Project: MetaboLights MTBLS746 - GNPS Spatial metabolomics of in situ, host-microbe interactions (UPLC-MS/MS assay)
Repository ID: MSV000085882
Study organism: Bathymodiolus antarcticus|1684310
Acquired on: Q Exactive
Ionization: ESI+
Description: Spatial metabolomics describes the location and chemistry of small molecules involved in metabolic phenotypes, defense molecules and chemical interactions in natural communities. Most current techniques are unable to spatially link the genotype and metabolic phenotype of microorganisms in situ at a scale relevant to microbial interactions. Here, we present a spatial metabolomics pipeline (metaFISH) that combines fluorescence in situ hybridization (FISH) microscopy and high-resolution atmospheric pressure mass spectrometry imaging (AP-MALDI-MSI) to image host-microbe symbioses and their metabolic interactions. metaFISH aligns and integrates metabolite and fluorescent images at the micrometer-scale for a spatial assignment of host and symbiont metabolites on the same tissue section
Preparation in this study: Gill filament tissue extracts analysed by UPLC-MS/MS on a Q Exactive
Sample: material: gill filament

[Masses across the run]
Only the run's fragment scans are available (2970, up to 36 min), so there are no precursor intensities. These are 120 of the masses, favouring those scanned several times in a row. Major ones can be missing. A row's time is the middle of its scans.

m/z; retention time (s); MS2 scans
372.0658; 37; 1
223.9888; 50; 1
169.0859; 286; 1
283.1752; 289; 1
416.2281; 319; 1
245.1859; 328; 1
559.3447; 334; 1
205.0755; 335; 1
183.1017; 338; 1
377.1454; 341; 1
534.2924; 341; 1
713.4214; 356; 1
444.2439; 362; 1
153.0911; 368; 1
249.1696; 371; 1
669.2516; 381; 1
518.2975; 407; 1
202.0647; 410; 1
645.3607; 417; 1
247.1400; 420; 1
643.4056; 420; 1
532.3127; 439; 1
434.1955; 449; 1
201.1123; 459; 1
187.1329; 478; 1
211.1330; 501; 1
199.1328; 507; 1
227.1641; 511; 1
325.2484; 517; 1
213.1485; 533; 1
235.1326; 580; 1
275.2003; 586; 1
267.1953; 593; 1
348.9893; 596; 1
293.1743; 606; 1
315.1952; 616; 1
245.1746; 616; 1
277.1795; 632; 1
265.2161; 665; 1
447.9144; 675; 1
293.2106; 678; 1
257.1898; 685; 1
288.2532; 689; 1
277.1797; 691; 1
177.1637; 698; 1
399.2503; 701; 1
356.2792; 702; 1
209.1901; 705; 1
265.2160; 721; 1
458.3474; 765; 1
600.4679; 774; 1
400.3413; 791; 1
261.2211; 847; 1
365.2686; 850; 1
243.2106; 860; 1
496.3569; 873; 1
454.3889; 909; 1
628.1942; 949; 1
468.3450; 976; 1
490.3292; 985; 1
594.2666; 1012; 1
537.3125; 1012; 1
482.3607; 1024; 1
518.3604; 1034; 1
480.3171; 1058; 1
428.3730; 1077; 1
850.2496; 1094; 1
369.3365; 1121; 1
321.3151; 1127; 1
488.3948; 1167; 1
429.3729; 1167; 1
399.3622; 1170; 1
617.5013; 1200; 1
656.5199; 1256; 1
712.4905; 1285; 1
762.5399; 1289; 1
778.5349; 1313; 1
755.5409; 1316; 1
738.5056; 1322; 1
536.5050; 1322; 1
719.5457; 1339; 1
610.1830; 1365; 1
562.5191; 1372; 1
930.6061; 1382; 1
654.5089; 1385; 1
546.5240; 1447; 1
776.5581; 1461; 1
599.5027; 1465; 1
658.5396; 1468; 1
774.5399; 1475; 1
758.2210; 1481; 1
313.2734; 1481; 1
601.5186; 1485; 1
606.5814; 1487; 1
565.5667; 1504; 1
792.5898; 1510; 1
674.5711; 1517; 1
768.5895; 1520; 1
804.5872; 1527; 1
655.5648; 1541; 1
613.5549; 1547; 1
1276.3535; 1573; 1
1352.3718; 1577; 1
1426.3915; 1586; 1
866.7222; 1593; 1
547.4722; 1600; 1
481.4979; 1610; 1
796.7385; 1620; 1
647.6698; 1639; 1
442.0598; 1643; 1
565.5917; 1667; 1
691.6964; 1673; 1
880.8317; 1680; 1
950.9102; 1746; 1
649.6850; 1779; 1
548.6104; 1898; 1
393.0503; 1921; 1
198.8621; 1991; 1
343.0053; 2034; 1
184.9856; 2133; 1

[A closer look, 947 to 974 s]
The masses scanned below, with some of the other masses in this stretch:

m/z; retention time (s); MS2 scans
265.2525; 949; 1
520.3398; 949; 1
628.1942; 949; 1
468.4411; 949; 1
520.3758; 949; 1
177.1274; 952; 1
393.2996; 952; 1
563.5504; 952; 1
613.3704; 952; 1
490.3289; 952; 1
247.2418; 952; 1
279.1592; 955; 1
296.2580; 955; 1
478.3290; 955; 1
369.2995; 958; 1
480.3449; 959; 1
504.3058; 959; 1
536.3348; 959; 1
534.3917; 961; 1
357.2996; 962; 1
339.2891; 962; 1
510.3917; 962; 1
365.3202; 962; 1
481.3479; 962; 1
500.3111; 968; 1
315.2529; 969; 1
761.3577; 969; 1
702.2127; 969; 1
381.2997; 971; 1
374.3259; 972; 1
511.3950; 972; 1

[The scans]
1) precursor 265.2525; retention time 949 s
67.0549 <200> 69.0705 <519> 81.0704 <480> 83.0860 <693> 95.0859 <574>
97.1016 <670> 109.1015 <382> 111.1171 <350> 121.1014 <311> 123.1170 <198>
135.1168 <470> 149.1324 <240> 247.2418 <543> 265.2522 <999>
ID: Lipid FA 18:1 (C18H34O2, [M+H-H2O]+), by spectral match. (fatty acid).
Peak assignments: 265.2522 precursor; 247.2418 C18H31+ (loss of H2O); 149.1324 C11H17+; 135.1168 C10H15+; 123.1170 C9H15+; 121.1014 C9H13+; 111.1171 C8H15+; 109.1015 C8H13+; 97.1016 C7H13+; 95.0859 C7H11+; 83.0860 C6H11+; 81.0704 C6H9+; 69.0705 C5H9+; 67.0549 C5H7+

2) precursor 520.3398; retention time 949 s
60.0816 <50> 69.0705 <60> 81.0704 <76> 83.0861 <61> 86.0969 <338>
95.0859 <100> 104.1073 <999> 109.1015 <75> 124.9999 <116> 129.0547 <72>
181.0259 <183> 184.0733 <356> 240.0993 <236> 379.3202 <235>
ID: The ion is C26H51NO7P+. Class: Glycerophospholipids.
Peak assignments: 240.0993 C8H19NO5P+; 184.0733 C5H15NO4P+; 181.0259 C5H10O5P+; 129.0547 C6H9O3+; 124.9999 C2H6O4P+; 109.1015 C8H13+; 104.1073 C5H14NO+; 95.0859 C7H11+; 86.0969 C5H12N+; 83.0861 C6H11+; 81.0704 C6H9+; 69.0705 C5H9+; 60.0816 C3H10N+

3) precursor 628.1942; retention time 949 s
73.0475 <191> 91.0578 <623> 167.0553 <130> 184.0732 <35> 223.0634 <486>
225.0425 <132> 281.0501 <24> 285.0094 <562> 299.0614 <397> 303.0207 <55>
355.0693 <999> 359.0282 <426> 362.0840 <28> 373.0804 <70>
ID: Reads as siloxane background ion.

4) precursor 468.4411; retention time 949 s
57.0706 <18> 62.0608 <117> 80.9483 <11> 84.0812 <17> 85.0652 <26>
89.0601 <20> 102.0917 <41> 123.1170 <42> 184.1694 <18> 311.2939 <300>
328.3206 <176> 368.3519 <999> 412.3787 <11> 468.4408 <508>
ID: The ion is C29H58NO3+.

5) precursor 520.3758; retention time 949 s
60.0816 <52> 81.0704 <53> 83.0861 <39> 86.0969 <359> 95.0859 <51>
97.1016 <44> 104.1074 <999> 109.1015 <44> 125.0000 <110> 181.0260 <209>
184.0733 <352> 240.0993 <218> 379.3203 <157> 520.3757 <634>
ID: Likely formula C27H54NO6P ([M+H]+, ion C27H55NO6P+). Class: Glycerophospholipids.
Peak assignments: 520.3757 precursor; 240.0993 C8H19NO5P+; 184.0733 C5H15NO4P+; 181.0260 C5H10O5P+; 125.0000 C2H6O4P+; 109.1015 C8H13+; 104.1074 C5H14NO+; 97.1016 C7H13+; 95.0859 C7H11+; 86.0969 C5H12N+; 81.0704 C6H9+; 60.0816 C3H10N+

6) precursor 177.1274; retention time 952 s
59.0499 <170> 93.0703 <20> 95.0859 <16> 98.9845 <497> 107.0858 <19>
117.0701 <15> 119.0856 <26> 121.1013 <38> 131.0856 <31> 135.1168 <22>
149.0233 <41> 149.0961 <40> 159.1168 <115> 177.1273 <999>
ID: The ion is C12H17O+.

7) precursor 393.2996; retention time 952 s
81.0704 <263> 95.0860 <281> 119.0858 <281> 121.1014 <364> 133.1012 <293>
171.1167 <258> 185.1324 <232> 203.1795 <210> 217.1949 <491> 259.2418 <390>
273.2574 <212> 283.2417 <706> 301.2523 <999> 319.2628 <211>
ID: Likely formula C24H40O4 ([M+H]+, ion C24H41O4+).
Peak assignments: 259.2418 C19H31+; 217.1949 C16H25+; 203.1795 C15H23+; 185.1324 C14H17+; 171.1167 C13H15+; 133.1012 C10H13+; 121.1014 C9H13+; 119.0858 C9H11+; 95.0860 C7H11+; 81.0704 C6H9+

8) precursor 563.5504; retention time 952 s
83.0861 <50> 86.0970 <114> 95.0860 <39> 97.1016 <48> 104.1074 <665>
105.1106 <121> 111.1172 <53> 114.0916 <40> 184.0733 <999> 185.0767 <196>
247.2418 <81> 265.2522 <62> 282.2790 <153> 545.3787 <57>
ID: Small ions: 111.1172 C8H15+, 104.1074 C5H14NO+, 86.0970 C5H12N+, 83.0861 C6H11+.

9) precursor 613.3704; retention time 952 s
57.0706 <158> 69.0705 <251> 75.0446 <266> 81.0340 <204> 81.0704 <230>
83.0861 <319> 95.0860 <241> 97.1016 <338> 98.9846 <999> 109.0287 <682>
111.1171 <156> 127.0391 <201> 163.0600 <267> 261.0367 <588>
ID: Small ions: 127.0391 C6H7O3+, 111.1171 C8H15+, 109.0287 C6H5O2+, 97.1016 C7H13+, 95.0860 C7H11+, 83.0861 C6H11+, 81.0704 C6H9+, 81.0340 C5H5O+, 75.0446 C3H7O2+, 69.0705 C5H9+.

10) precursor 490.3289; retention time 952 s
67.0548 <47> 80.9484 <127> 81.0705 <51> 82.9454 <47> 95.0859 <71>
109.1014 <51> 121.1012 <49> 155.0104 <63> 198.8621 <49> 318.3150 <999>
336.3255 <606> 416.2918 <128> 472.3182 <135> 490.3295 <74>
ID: The ion is C25H49NO6P+.

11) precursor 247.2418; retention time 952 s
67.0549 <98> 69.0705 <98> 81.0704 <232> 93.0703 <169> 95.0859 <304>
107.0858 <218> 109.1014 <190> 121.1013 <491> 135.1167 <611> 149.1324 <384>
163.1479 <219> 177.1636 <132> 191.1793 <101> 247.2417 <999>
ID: Comes out with scan 1, and the two masses fit one molecule, C18H34O2, as [M+H-H2O]+ there and [M+H-2H2O]+ here. So this ion is probably C18H31+.
Peak assignments: 247.2417 precursor; 191.1793 C14H23+ (loss of C4H8); 177.1636 C13H21+ (loss of C5H10); 163.1479 C12H19+ (loss of C6H12); 149.1324 C11H17+ (loss of C7H14); 135.1167 C10H15+; 121.1013 C9H13+; 109.1014 C8H13+; 107.0858 C8H11+; 95.0859 C7H11+; 93.0703 C7H9+; 81.0704 C6H9+; 69.0705 C5H9+; 67.0549 C5H7+

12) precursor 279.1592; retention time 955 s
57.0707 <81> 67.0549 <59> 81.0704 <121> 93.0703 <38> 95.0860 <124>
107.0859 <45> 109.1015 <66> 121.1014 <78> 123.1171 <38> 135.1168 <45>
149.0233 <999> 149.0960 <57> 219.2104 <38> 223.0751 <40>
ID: Likely formula C16H22O4 ([M+H]+, ion C16H23O4+).
Peak assignments: 149.0960 C10H13O+; 149.0233 C8H5O3+; 135.1168 C10H15+; 121.1014 C9H13+; 109.1015 C8H13+; 107.0859 C8H11+; 95.0860 C7H11+; 81.0704 C6H9+; 67.0549 C5H7+; 57.0707 C4H9+

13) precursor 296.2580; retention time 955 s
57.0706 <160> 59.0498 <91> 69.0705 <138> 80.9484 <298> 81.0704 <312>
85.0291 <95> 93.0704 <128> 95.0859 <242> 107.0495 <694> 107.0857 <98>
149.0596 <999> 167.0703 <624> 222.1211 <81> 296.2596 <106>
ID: Ion formula probably C18H34NO2+.

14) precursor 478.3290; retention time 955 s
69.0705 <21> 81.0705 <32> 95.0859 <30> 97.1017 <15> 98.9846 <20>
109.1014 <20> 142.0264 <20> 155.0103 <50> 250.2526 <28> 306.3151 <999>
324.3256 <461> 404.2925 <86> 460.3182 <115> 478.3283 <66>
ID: The ion is C24H49NO6P+.

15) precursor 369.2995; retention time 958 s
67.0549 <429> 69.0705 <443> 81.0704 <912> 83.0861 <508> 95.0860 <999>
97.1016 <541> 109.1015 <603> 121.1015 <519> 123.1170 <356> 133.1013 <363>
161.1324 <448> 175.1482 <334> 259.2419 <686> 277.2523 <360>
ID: Probably MG 19:2, C22H40O4, as [M+H]+.
Peak assignments: 259.2419 C19H31+; 175.1482 C13H19+; 161.1324 C12H17+; 133.1013 C10H13+; 123.1170 C9H15+; 121.1015 C9H13+; 109.1015 C8H13+; 97.1016 C7H13+; 95.0860 C7H11+; 83.0861 C6H11+; 81.0704 C6H9+; 69.0705 C5H9+; 67.0549 C5H7+

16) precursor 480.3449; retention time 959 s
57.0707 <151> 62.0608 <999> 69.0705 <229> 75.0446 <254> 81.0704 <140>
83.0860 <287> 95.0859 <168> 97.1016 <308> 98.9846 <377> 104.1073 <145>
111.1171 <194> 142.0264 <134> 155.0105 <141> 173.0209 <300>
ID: Probably LPE O-19:1, C24H50NO6P, as [M+H]+.
Peak assignments: 173.0209 C3H10O6P+; 155.0105 C3H8O5P+; 142.0264 C2H9NO4P+; 111.1171 C8H15+; 104.1073 C5H14NO+; 98.9846 H4O4P+; 97.1016 C7H13+; 95.0859 C7H11+; 83.0860 C6H11+; 81.0704 C6H9+; 75.0446 C3H7O2+; 69.0705 C5H9+; 62.0608 C2H8NO+; 57.0707 C4H9+

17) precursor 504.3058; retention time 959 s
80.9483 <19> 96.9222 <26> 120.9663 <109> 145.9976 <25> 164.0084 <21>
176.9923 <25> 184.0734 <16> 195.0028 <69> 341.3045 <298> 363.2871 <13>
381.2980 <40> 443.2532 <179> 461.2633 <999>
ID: The ion is C23H48NNaO7P+.

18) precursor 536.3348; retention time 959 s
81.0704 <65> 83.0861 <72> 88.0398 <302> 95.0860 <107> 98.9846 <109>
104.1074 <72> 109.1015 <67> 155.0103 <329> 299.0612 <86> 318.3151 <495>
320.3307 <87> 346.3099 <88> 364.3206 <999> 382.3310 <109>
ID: Ion formula probably C26H51NO8P+.

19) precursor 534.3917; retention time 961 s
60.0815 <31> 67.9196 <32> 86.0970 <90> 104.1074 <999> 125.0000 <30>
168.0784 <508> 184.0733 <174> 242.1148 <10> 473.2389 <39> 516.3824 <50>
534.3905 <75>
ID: The ion is C28H57NO6P+. Class: Glycerophospholipids.
Peak assignments: 534.3905 precursor; 516.3824 C28H55NO5P+ (loss of H2O); 184.0733 C5H15NO4P+; 168.0784 C5H15NO3P+; 104.1074 C5H14NO+; 86.0970 C5H12N+

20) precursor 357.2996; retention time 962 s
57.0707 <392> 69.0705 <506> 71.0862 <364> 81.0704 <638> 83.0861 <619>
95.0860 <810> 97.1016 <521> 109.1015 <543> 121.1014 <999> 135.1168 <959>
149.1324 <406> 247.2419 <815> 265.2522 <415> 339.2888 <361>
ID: Lipid MG 18:1 (C21H40O4, [M+H]+); chains and positions are not fixed.
Peak assignments: 247.2419 C18H31+; 149.1324 C11H17+; 135.1168 C10H15+; 121.1014 C9H13+; 109.1015 C8H13+; 97.1016 C7H13+; 95.0860 C7H11+; 83.0861 C6H11+; 81.0704 C6H9+; 71.0862 C5H11+; 69.0705 C5H9+; 57.0707 C4H9+

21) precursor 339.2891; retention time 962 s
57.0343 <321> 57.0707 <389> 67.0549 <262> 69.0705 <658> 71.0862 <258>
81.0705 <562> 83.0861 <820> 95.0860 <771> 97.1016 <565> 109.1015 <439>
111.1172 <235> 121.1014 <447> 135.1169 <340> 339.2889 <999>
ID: Appears at about the same time as scan 20, and the two masses fit one molecule, C21H40O4, as [M+H]+ there and [M+H-H2O]+ here. So this ion is probably C21H39O3+.
Peak assignments: 339.2889 precursor; 135.1169 C10H15+; 121.1014 C9H13+; 111.1172 C8H15+; 109.1015 C8H13+; 97.1016 C7H13+; 95.0860 C7H11+; 83.0861 C6H11+; 81.0705 C6H9+; 71.0862 C5H11+; 69.0705 C5H9+; 67.0549 C5H7+; 57.0707 C4H9+; 57.0343 C3H5O+

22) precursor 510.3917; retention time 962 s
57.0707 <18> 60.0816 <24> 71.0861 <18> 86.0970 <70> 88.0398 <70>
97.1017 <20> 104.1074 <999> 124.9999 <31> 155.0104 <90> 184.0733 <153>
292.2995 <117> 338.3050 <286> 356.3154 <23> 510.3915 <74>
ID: Likely formula C26H56NO6P ([M+H]+, ion C26H57NO6P+). Class: Glycerophospholipids.
Peak assignments: 510.3915 precursor; 184.0733 C5H15NO4P+; 155.0104 C3H8O5P+; 104.1074 C5H14NO+; 88.0398 C3H6NO2+; 86.0970 C5H12N+

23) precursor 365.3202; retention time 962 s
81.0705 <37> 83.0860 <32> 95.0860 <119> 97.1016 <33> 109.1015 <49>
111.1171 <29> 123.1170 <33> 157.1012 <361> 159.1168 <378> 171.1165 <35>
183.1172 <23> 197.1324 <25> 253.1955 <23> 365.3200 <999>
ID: Ion formula probably C27H41+.
Peak assignments: 365.3200 precursor; 253.1955 C19H25+; 197.1324 C15H17+; 183.1172 C14H15+; 171.1165 C13H15+; 159.1168 C12H15+; 157.1012 C12H13+; 123.1170 C9H15+; 111.1171 C8H15+; 109.1015 C8H13+; 97.1016 C7H13+; 95.0860 C7H11+; 83.0860 C6H11+; 81.0705 C6H9+

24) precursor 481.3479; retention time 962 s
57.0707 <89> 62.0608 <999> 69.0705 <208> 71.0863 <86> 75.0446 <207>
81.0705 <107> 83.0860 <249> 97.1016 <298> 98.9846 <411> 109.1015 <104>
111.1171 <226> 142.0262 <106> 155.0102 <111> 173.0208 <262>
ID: Probably LPE O-19:1, C24H50NO6P, as [M+H]+. What was isolated is the M+1 isotope of that ion.

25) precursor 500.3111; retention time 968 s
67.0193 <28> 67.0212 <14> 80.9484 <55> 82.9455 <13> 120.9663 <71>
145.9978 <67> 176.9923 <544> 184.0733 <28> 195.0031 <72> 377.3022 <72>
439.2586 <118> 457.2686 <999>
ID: Ion formula probably C24H48NNaO6P+.

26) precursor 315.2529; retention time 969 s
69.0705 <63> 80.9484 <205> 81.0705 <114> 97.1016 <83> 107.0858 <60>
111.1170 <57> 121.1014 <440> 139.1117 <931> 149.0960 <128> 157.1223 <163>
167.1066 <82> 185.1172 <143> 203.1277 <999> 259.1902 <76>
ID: Likely formula C18H34O4 ([M+H]+, ion C18H35O4+). Class: Fatty Acyls.
Possible structures for C18H34O4 [M+H]+ (probability): Dibutyl sebacate, CCCCOC(=O)CCCCCCCCC(=O)OCCCC, p=0.28; bis(2-methylpropyl) decanedioate, CC(C)COC(=O)CCCCCCCCC(=O)OCC(C)C, p=0.06; 1-O-butyl 10-O-(2-methylpropyl) decanedioate, CCCCOC(=O)CCCCCCCCC(=O)OCC(C)C, p=0.03; not listed, p=0.63
Peak assignments: 259.1902 C14H27O4+ (loss of C4H8); 203.1277 C10H19O4+; 185.1172 C10H17O3+; 167.1066 C10H15O2+; 157.1223 C9H17O2+; 149.0960 C10H13O+; 139.1117 C9H15O+; 121.1014 C9H13+; 111.1170 C8H15+; 107.0858 C8H11+; 97.1016 C7H13+; 81.0705 C6H9+; 69.0705 C5H9+

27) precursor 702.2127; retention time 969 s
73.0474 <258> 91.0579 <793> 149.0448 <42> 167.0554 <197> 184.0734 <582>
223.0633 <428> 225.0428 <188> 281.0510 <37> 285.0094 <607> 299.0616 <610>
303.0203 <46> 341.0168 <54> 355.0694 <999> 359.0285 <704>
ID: Reads as siloxane background ion.

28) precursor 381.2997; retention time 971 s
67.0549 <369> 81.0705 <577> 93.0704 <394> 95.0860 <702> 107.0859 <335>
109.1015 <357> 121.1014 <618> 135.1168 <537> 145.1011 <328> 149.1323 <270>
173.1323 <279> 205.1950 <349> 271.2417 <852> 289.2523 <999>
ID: The ion is C23H41O4+.
Peak assignments: 205.1950 C15H25+; 173.1323 C13H17+; 149.1323 C11H17+; 145.1011 C11H13+; 135.1168 C10H15+; 121.1014 C9H13+; 109.1015 C8H13+; 107.0859 C8H11+; 95.0860 C7H11+; 93.0704 C7H9+; 81.0705 C6H9+; 67.0549 C5H7+

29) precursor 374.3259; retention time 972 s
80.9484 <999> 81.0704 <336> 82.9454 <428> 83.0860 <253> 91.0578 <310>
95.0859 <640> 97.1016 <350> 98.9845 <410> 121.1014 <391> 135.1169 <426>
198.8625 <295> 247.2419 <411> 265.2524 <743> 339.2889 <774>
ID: The ion is C21H44NO4+. Class: Glycerolipids.
Peak assignments: 265.2524 C18H33O+; 247.2419 C18H31+; 135.1169 C10H15+; 121.1014 C9H13+; 97.1016 C7H13+; 95.0859 C7H11+; 83.0860 C6H11+; 81.0704 C6H9+

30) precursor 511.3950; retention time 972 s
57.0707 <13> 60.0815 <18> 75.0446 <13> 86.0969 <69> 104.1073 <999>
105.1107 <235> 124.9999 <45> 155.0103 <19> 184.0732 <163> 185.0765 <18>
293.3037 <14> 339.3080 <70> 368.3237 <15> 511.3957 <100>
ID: Tentatively the lipid PC O-18:0 (C26H56NO6P, [M+H]+). What was isolated is the M+1 isotope of that ion.

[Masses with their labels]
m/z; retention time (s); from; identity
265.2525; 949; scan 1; putatively FA 18:1, C18H34O2 [M+H-H2O]+
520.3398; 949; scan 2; C26H51NO7P+
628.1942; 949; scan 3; probably a siloxane background ion
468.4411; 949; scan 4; probably C29H58NO3+
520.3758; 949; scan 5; probably C27H54NO6P [M+H]+
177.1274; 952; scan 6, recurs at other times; probably C12H17O+ (perhaps background, or a peak's tail)
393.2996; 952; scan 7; probably C24H40O4 [M+H]+
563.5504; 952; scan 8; unassigned
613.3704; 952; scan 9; unassigned
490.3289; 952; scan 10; probably C25H49NO6P+
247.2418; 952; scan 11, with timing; probably [M+H-2H2O]+ of the molecule that gives 265.2525 (putatively FA 18:1)
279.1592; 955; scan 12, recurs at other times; probably C16H22O4 [M+H]+ (perhaps background, or a peak's tail)
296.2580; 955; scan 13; tentatively C18H34NO2+
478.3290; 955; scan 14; probably C24H49NO6P+
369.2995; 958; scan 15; likely MG 19:2, C22H40O4 [M+H]+
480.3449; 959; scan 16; likely LPE O-19:1, C24H50NO6P [M+H]+
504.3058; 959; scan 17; probably C23H48NNaO7P+
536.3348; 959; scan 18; tentatively C26H51NO8P+
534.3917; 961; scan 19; C28H57NO6P+
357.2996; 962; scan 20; MG 18:1, C21H40O4 [M+H]+
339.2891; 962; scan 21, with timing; probably [M+H-H2O]+ of the molecule that gives 357.2996 (MG 18:1)
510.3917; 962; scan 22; probably C26H56NO6P [M+H]+
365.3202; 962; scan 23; tentatively C27H41+
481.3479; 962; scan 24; perhaps an isotope peak of C24H51NO6P+
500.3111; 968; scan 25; tentatively C24H48NNaO6P+
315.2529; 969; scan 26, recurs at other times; probably C18H34O4 [M+H]+ (perhaps background, or a peak's tail)
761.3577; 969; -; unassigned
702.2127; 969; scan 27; probably a siloxane background ion
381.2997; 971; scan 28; C23H41O4+
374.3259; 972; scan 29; C21H44NO4+
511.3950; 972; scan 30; perhaps an isotope peak of C26H57NO6P+

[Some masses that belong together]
- At 949 s, 2 masses probably come from one molecule, putatively FA 18:1 (C18H34O2): 265.2525 [M+H-H2O]+ and 247.2418 [M+H-2H2O]+.
- At 962 s, 2 masses probably come from one molecule, MG 18:1 (C21H40O4): 357.2996 [M+H]+ and 339.2891 [M+H-H2O]+.